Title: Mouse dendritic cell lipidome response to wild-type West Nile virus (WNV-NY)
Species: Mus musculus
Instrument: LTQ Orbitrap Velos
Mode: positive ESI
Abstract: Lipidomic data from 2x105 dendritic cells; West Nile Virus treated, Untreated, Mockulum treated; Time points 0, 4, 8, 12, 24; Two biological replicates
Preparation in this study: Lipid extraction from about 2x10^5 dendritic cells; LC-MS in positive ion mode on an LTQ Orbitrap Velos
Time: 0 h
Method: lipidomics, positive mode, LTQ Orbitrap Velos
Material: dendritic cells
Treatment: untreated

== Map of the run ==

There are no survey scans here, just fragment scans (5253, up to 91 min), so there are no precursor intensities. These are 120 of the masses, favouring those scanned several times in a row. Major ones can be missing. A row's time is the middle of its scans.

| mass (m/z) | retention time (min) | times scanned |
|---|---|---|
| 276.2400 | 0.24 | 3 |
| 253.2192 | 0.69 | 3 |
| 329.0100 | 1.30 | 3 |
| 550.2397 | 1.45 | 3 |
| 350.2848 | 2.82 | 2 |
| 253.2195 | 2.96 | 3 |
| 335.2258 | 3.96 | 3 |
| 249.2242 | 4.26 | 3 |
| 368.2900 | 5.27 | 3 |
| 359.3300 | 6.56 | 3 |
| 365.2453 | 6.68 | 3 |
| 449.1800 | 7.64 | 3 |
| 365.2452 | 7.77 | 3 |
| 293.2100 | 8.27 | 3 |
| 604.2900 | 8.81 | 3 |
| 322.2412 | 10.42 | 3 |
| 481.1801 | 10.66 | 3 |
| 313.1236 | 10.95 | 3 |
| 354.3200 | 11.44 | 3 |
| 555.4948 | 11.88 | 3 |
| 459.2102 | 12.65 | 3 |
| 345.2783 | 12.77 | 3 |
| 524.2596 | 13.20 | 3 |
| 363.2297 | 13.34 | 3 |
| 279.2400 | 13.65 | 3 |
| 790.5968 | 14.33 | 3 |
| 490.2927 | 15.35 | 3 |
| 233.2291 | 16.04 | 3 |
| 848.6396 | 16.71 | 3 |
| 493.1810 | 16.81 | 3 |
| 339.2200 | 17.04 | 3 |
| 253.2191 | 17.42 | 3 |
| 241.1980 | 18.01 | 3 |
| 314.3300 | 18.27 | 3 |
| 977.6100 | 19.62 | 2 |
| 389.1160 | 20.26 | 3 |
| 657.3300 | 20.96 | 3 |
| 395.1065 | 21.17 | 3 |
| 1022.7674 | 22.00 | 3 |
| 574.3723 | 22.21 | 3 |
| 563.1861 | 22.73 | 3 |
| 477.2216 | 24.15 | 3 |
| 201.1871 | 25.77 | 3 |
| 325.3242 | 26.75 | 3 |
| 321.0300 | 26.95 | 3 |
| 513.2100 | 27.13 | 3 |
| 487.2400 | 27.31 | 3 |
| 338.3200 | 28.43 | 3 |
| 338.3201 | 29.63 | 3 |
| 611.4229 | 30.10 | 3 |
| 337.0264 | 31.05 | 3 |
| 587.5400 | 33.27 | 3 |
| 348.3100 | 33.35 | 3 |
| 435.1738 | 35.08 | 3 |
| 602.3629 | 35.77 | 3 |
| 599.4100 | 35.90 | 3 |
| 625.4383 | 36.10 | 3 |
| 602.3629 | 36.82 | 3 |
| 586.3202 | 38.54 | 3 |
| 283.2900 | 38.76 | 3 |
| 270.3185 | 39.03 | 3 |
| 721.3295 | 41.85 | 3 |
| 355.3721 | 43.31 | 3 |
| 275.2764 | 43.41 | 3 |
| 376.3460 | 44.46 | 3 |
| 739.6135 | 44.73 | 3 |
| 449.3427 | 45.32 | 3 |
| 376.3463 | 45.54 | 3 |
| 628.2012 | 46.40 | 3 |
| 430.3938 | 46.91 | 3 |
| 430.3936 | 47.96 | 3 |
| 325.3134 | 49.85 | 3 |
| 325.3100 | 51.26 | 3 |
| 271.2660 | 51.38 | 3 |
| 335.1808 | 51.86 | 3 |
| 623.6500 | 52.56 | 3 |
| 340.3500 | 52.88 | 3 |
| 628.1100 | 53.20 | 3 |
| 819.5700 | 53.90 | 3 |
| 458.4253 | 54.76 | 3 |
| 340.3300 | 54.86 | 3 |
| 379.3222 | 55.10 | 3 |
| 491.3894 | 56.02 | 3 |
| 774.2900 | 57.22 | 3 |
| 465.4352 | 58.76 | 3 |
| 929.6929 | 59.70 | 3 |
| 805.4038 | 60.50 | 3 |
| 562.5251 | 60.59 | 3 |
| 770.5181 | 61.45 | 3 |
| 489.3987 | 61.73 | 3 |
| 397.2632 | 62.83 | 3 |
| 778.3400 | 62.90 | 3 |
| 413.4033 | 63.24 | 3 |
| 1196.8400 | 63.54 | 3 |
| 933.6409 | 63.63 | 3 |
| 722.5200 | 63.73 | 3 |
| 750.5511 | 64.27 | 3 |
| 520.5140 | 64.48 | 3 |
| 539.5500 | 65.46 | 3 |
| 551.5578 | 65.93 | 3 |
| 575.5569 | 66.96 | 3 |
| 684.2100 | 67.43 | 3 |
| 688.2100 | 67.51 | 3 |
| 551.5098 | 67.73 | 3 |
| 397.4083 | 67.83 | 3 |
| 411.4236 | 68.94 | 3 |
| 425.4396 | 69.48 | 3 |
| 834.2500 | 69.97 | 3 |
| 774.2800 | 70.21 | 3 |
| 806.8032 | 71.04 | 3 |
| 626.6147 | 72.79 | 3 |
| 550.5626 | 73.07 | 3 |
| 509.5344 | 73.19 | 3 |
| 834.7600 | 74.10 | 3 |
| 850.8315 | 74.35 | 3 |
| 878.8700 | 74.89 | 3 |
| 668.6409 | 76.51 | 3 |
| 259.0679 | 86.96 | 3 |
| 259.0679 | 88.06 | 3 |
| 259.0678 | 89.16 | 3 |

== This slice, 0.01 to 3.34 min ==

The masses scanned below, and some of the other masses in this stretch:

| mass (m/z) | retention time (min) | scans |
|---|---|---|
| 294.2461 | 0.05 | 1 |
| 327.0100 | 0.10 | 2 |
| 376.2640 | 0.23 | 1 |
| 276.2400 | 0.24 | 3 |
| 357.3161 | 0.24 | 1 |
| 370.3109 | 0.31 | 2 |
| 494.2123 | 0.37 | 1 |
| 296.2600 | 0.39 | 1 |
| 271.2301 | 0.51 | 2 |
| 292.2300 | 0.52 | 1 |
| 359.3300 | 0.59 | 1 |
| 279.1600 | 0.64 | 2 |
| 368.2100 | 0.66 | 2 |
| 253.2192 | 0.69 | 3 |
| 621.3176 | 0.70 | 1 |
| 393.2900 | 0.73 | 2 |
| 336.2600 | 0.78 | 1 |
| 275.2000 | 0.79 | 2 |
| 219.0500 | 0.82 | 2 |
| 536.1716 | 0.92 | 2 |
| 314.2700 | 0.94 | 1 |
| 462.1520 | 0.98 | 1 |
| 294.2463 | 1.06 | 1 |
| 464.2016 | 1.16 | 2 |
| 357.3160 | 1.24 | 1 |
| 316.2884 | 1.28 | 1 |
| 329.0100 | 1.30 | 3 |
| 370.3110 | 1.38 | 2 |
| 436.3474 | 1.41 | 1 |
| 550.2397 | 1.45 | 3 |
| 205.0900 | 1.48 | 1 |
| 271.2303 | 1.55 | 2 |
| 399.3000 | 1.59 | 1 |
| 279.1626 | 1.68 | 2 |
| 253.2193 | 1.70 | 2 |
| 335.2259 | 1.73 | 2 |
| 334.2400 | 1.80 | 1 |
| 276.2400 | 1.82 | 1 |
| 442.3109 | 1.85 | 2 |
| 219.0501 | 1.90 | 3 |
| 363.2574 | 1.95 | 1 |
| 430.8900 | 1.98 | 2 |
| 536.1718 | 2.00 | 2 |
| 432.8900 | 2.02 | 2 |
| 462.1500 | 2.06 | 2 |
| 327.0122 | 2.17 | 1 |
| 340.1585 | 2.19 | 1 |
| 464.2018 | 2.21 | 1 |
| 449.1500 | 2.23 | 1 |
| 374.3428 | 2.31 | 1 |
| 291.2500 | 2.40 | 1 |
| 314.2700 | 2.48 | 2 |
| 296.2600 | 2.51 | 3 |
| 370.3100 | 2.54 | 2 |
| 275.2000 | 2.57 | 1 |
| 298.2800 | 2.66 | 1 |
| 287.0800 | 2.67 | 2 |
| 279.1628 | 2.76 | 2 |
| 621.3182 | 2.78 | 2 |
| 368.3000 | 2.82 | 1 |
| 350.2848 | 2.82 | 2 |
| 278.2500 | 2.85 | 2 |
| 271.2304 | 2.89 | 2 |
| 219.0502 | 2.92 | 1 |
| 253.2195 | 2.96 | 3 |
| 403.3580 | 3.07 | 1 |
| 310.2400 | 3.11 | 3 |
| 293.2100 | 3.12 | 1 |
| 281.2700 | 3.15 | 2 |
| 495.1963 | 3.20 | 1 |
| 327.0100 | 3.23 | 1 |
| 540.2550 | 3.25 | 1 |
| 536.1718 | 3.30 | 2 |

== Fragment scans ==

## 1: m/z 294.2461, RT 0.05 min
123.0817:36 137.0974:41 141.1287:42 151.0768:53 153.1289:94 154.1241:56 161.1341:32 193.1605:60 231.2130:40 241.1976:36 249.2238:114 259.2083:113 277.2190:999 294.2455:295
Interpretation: The ion is C18H32NO2+.
Peak assignments:
294.2455: C18H32NO2+ (precursor)
277.2190: C18H29O2+ (loss of NH3)
259.2083: C18H27O+ (loss of H2O + NH3)
249.2238: C17H29O+ (loss of CH3NO)
193.1605: C13H21O+ (loss of C5H11NO)
154.1241: C9H16NO+ (loss of C9H16O)
153.1289: C10H17O+ (loss of C8H15NO)
151.0768: C9H11O2+ (loss of C9H21N)
141.1287: C9H17O+ (loss of C9H15NO)
137.0974: C9H13O+ (loss of C9H19NO)

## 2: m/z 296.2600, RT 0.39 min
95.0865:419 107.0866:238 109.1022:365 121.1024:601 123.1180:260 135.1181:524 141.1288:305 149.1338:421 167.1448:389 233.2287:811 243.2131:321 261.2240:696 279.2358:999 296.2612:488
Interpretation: The ion is C18H34NO2+.
Peak assignments:
296.2612: C18H34NO2+ (precursor)
279.2358: C18H31O2+ (loss of NH3)
261.2240: C18H29O+ (loss of H2O + NH3)
243.2131: C18H27+ (loss of 2 H2O + NH3)
233.2287: C17H29+ (loss of CH5NO2)
167.1448: C11H19O+ (loss of C7H15NO)
149.1338: C11H17+ (loss of C7H17NO2)
141.1288: C9H17O+ (loss of C9H17NO)
135.1181: C10H15+ (loss of C8H19NO2)
123.1180: C9H15+ (loss of C9H19NO2)
121.1024: C9H13+ (loss of C9H21NO2)
109.1022: C8H13+ (loss of C10H21NO2)
107.0866: C8H11+ (loss of C10H23NO2)
95.0865: C7H11+

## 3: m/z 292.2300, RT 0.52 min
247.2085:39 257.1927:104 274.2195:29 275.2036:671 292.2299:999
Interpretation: The ion is C18H30NO2+.
Peak assignments:
292.2299: C18H30NO2+ (precursor)
275.2036: C18H27O2+ (loss of NH3)
274.2195: C18H28NO+ (loss of H2O)
257.1927: C18H25O+ (loss of H2O + NH3)
247.2085: C17H27O+ (loss of CH3NO)

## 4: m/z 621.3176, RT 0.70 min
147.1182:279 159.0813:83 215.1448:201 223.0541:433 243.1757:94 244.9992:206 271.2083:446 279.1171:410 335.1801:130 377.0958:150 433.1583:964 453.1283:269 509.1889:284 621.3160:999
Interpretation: C33H51O7P2+; most likely C33H50O7P2 as [M+H]+. No structure assigned. Likely class: Benzene and substituted derivatives.
Peak assignments:
621.3160: C33H51O7P2+ (precursor)
509.1889: C25H35O7P2+ (loss of C8H16)
453.1283: C21H27O7P2+ (loss of C12H24)
433.1583: C19H31O7P2+ (loss of C14H20)
377.0958: C15H23O7P2+
271.2083: C19H27O+
244.9992: C5H11O7P2+
243.1757: C17H23O+
223.0541: C11H12O3P+
215.1448: C15H19O+
159.0813: C11H11O+
147.1182: C11H15+

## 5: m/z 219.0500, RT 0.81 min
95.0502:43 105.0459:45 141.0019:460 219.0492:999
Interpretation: C12H11O2S+; most likely C12H10O2S as [M+H]+. No structure assigned. Likely class: Benzene and substituted derivatives.
Peak assignments:
219.0492: C12H11O2S+ (precursor)
141.0019: C6H5O2S+ (loss of C6H6)
95.0502: C6H7O+ (loss of C6H4OS)
Candidates for C12H10O2S [M+H]+, with the chance of each:
44% Diphenylsulfone, O=S(=O)(c1ccccc1)c1ccccc1
56% something else

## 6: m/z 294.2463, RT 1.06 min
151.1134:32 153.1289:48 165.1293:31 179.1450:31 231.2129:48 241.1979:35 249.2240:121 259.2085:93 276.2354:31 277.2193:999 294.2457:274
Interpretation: The ion is C18H32NO2+.
Peak assignments:
294.2457: C18H32NO2+ (precursor)
277.2193: C18H29O2+ (loss of NH3)
259.2085: C18H27O+ (loss of H2O + NH3)
249.2240: C17H29O+ (loss of CH3NO)
231.2129: C17H27+ (loss of CH5NO2)
153.1289: C10H17O+ (loss of C8H15NO)

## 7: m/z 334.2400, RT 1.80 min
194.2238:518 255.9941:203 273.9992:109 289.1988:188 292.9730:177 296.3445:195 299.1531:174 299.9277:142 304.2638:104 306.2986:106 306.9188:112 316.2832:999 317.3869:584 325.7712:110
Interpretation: Best ion formula, uncertain: C20H32NO3+. Some main peaks are unassigned, so the spectrum may be mixed.

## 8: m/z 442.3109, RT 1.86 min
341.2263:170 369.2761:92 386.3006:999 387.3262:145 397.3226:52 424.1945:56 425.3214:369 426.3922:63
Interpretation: The ion is C26H40N3O3+. This scan alone may not settle the call. Some main peaks are unassigned, so the spectrum may be mixed.

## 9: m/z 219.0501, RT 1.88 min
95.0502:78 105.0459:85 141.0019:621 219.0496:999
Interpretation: C12H11O2S+; most likely C12H10O2S as [M+H]+. No structure assigned. Likely class: Benzene and substituted derivatives.
Peak assignments:
219.0496: C12H11O2S+ (precursor)
141.0019: C6H5O2S+ (loss of C6H6)
95.0502: C6H7O+ (loss of C6H4OS)
Candidates for C12H10O2S [M+H]+, with the chance of each:
44% Diphenylsulfone, O=S(=O)(c1ccccc1)c1ccccc1
56% something else

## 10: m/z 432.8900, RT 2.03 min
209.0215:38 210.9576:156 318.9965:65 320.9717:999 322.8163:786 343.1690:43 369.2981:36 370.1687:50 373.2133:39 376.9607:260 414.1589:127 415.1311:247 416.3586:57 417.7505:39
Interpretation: Reads as inorganic or metal-containing ion. This scan alone may not settle the call.

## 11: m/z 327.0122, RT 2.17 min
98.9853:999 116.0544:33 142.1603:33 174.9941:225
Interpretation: Best ion formula, uncertain: C9H19Cl3O4P+.
Candidates for C9H18Cl3O4P [M+H]+, with the chance of each:
38% Tris(2-chloropropyl) phosphate, CC(Cl)COP(=O)(OCC(C)Cl)OCC(C)Cl
17% Tris(1-chloro-2-propyl)phosphate, CC(CCl)OP(=O)(OC(C)CCl)OC(C)CCl
6% bis(1-chloropropan-2-yl) 2-chloropropyl phosphate, CC(Cl)COP(=O)(OC(C)CCl)OC(C)CCl
4% 1-chloropropan-2-yl bis(2-chloropropyl) phosphate, CC(Cl)COP(=O)(OCC(C)Cl)OC(C)CCl
4% Tris(3-chloropropyl) phosphate, O=P(OCCCCl)(OCCCCl)OCCCCl
31% something else

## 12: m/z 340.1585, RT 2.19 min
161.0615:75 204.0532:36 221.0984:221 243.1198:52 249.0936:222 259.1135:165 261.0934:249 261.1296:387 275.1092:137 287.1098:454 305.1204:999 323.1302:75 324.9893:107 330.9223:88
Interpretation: Best ion formula, uncertain: C20H22NO4+.
Peak assignments:
323.1302: C20H19O4+ (loss of NH3)
305.1204: C20H17O3+ (loss of H2O + NH3)
287.1098: C20H15O2+ (loss of 2 H2O + NH3)
275.1092: C19H15O2+
261.1296: C19H17O+ (loss of CH5NO3)
261.0934: C18H13O2+
259.1135: C19H15O+
249.0936: C17H13O2+ (loss of C3H9NO2)
243.1198: C19H15+
221.0984: C16H13O+ (loss of C4H9NO3)
161.0615: C10H9O2+ (loss of C10H13NO2)

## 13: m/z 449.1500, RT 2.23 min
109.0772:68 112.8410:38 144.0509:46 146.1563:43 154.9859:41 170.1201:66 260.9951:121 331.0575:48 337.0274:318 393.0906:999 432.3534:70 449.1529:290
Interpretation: Best ion formula, uncertain: C19H31O8P2+. This scan alone may not settle the call.
Peak assignments:
449.1529: C19H31O8P2+ (precursor)
393.0906: C15H23O8P2+ (loss of C4H8)
337.0274: C11H15O8P2+ (loss of C8H16)
260.9951: C5H11O8P2+ (loss of C14H20)
Candidates for C19H30O8P2 [M+H]+, with the chance of each:
32% CC(C)(C)c1ccc(OP2(=O)OCC3(COP(=O)(O)OC3)CO2)c(C(C)(C)C)c1
68% something else

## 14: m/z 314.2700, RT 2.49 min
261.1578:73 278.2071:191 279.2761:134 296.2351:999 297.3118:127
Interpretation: The ion is C18H36NO3+. This scan alone may not settle the call.

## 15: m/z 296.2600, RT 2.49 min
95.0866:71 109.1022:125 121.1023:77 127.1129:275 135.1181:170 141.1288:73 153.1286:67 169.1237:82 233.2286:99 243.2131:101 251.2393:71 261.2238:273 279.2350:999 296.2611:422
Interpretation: The ion is C18H34NO2+.
Peak assignments:
296.2611: C18H34NO2+ (precursor)
279.2350: C18H31O2+ (loss of NH3)
261.2238: C18H29O+ (loss of H2O + NH3)
251.2393: C17H31O+ (loss of CH3NO)
243.2131: C18H27+ (loss of 2 H2O + NH3)
233.2286: C17H29+ (loss of CH5NO2)
169.1237: C10H17O2+ (loss of C8H17N)
153.1286: C10H17O+ (loss of C8H17NO)
141.1288: C9H17O+ (loss of C9H17NO)
135.1181: C10H15+ (loss of C8H19NO2)
127.1129: C8H15O+ (loss of C10H19NO)
121.1023: C9H13+ (loss of C9H21NO2)
109.1022: C8H13+ (loss of C10H21NO2)
95.0866: C7H11+

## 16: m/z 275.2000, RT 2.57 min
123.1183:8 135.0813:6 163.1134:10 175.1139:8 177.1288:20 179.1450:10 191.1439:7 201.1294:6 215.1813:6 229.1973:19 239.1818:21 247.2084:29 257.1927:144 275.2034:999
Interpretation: Best ion formula, uncertain: C18H27O2+.
Peak assignments:
275.2034: C18H27O2+ (precursor)
257.1927: C18H25O+ (loss of H2O)
247.2084: C17H27O+ (loss of CO)
239.1818: C18H23+ (loss of 2 H2O)
229.1973: C17H25+ (loss of CH2O2)
215.1813: C16H23+ (loss of C2H4O2)
201.1294: C14H17O+ (loss of C4H10O)
191.1439: C13H19O+ (loss of C5H8O)
179.1450: C12H19O+ (loss of C6H8O)
177.1288: C12H17O+ (loss of C6H10O)
175.1139: C12H15O+ (loss of C6H12O)
163.1134: C11H15O+ (loss of C7H12O)
135.0813: C9H11O+ (loss of C9H16O)
123.1183: C9H15+ (loss of C9H12O2)
Candidates for C18H26O2 [M+H]+, with the chance of each:
7% Nandrolone, CC12CCC3C4CCC(=O)C=C4CCC3C1CCC2O
7% CC12CCC3C4=CC(=O)CCC4CCC3C1CCC2O
86% something else

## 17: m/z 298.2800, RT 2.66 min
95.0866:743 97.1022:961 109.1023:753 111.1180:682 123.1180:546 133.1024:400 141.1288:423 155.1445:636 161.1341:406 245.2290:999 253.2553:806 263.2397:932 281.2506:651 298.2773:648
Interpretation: Best ion formula, uncertain: C18H36NO2+.
Peak assignments:
298.2773: C18H36NO2+ (precursor)
281.2506: C18H33O2+ (loss of NH3)
263.2397: C18H31O+ (loss of H2O + NH3)
253.2553: C17H33O+ (loss of CH3NO)
245.2290: C18H29+ (loss of 2 H2O + NH3)
161.1341: C12H17+
155.1445: C10H19O+ (loss of C8H17NO)
141.1288: C9H17O+ (loss of C9H19NO)
133.1024: C10H13+
123.1180: C9H15+ (loss of C9H21NO2)
111.1180: C8H15+ (loss of C10H21NO2)
109.1023: C8H13+ (loss of C10H23NO2)
97.1022: C7H13+
95.0866: C7H11+

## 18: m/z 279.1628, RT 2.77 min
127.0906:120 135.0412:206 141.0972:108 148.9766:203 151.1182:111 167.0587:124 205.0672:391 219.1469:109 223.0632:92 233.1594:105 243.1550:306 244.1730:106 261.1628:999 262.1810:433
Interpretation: The ion is C16H23O4+. This scan alone may not settle the call. Some main peaks are unassigned, so the spectrum may be mixed.

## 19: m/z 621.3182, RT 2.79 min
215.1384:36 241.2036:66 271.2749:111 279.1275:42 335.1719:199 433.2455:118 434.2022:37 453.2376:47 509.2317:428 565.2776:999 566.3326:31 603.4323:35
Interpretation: The ion is C33H51O7P2+. This scan alone may not settle the call. Some main peaks are unassigned, so the spectrum may be mixed.

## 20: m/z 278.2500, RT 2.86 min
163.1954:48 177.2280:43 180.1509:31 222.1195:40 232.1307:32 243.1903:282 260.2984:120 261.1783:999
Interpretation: The ion is C18H32NO+. This scan alone may not settle the call. Some main peaks are unassigned, so the spectrum may be mixed.

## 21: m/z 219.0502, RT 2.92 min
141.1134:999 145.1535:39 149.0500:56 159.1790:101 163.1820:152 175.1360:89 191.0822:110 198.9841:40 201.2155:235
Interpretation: The ion is C12H11O2S+. This scan alone may not settle the call. Some main peaks are unassigned, so the spectrum may be mixed.

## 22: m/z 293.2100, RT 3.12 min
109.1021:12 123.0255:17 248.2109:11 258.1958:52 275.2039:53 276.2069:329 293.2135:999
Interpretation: Ranked ion formulas (unconfirmed): C13H29N2O5+, score 0.39. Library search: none.

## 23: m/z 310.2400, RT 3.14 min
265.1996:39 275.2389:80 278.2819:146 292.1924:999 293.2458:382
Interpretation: The ion is C18H32NO3+. This scan alone may not settle the call. Some main peaks are unassigned, so the spectrum may be mixed.

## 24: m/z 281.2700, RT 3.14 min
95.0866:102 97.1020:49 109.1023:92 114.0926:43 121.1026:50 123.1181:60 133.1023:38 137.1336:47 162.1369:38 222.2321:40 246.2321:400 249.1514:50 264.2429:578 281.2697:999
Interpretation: The ion is C18H34NO+. The selected precursor is its M+1 isotope peak.

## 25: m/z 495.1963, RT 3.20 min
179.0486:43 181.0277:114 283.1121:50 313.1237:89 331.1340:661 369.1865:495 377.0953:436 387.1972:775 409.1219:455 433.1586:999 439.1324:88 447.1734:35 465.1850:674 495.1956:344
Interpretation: Losses from the precursor: CH2O to 465.1850. Ranked ion formulas (unconfirmed): C30H27N2O5+, score 0.08. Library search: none.

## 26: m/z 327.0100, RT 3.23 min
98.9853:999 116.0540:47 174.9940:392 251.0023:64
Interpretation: Best ion formula, uncertain: C9H19Cl3O4P+.
Candidates for C9H18Cl3O4P [M+H]+, with the chance of each:
39% Tris(2-chloropropyl) phosphate, CC(Cl)COP(=O)(OCC(C)Cl)OCC(C)Cl
17% Tris(1-chloro-2-propyl)phosphate, CC(CCl)OP(=O)(OC(C)CCl)OC(C)CCl
6% bis(1-chloropropan-2-yl) 2-chloropropyl phosphate, CC(Cl)COP(=O)(OC(C)CCl)OC(C)CCl
4% 1-chloropropan-2-yl bis(2-chloropropyl) phosphate, CC(Cl)COP(=O)(OCC(C)Cl)OC(C)CCl
4% Tris(3-chloropropyl) phosphate, O=P(OCCCCl)(OCCCCl)OCCCCl
30% something else

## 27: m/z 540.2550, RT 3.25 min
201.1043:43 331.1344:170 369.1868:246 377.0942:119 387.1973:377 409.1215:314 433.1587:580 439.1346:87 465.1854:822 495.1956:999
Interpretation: Losses from the precursor: C2H7N to 495.1956. Ranked ion formulas (unconfirmed): C30H39NO6P+, score 0.12. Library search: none.

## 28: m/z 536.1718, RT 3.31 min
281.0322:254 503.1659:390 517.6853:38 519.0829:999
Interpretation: Reads as siloxane background ion. This scan alone may not settle the call.

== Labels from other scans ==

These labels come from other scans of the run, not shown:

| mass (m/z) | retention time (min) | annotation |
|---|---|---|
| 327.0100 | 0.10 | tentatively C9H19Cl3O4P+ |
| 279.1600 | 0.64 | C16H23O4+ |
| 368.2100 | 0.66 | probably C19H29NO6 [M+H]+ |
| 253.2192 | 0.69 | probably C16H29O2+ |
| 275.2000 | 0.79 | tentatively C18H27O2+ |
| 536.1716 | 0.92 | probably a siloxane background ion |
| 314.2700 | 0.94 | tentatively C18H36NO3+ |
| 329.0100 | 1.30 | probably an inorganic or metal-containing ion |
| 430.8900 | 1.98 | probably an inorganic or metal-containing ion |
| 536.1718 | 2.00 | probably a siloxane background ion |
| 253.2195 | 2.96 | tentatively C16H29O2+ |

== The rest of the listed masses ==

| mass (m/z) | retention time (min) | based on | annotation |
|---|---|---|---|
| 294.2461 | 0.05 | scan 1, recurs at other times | C18H32NO2+ (perhaps background, or a peak's tail) |
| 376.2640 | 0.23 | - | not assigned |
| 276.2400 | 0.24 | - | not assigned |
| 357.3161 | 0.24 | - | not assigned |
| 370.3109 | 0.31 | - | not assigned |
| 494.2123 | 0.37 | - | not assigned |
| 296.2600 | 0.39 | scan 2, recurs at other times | C18H34NO2+ (perhaps background, or a peak's tail) |
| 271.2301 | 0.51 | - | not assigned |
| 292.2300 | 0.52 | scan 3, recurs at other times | C18H30NO2+ (perhaps background, or a peak's tail) |
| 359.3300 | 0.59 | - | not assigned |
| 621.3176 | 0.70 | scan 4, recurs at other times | probably C33H50O7P2 [M+H]+ (perhaps background, or a peak's tail) |
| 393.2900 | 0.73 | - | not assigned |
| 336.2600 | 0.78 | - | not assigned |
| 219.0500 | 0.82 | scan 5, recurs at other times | probably C12H10O2S [M+H]+ (perhaps background, or a peak's tail) |
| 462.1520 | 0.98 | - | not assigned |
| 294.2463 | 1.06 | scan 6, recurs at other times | C18H32NO2+ (perhaps background, or a peak's tail) |
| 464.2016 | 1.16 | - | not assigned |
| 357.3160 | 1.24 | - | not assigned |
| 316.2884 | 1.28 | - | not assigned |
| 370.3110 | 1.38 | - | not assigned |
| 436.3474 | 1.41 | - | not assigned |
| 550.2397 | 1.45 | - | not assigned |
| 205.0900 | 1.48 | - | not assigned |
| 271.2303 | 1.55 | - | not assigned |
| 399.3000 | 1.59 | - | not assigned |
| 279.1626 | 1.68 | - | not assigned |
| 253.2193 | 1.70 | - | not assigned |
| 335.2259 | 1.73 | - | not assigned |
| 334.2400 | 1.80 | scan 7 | tentatively C20H32NO3+ (the spectrum may be mixed) |
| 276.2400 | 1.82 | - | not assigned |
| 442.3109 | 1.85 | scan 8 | probably C26H40N3O3+ (the spectrum may be mixed) |
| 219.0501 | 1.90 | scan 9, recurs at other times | probably C12H10O2S [M+H]+ (perhaps background, or a peak's tail) |
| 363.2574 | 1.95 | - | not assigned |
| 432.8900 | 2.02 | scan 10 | probably an inorganic or metal-containing ion |
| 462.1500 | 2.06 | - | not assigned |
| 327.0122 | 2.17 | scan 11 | tentatively C9H19Cl3O4P+ |
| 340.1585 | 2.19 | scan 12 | tentatively C20H22NO4+ |
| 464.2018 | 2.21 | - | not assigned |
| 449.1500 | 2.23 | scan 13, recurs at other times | tentatively C19H31O8P2+ (perhaps background, or a peak's tail) |
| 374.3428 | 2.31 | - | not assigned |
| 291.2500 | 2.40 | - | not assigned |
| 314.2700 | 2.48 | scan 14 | probably C18H36NO3+ |
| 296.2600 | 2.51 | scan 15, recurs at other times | C18H34NO2+ (perhaps background, or a peak's tail) |
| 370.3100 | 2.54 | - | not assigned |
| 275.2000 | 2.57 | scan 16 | tentatively C18H27O2+ |
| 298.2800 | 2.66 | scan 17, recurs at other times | tentatively C18H36NO2+ (perhaps background, or a peak's tail) |
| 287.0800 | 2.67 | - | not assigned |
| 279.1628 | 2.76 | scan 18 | probably C16H23O4+ (the spectrum may be mixed) |
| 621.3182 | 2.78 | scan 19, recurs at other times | probably C33H51O7P2+ (the spectrum may be mixed) (perhaps background, or a peak's tail) |
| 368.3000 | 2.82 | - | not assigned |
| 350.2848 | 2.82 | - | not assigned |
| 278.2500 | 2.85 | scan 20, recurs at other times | probably C18H32NO+ (the spectrum may be mixed) (perhaps background, or a peak's tail) |
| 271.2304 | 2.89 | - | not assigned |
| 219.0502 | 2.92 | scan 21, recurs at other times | probably C12H11O2S+ (the spectrum may be mixed) (perhaps background, or a peak's tail) |
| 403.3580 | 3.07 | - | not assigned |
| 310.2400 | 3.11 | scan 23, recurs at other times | probably C18H32NO3+ (the spectrum may be mixed) (perhaps background, or a peak's tail) |
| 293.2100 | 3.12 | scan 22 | not assigned |
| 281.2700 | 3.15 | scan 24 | perhaps an isotope peak of C18H34NO+ |
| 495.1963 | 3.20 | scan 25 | not assigned |
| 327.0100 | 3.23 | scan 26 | tentatively C9H19Cl3O4P+ |
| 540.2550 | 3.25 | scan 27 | not assigned |
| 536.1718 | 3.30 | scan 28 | probably a siloxane background ion |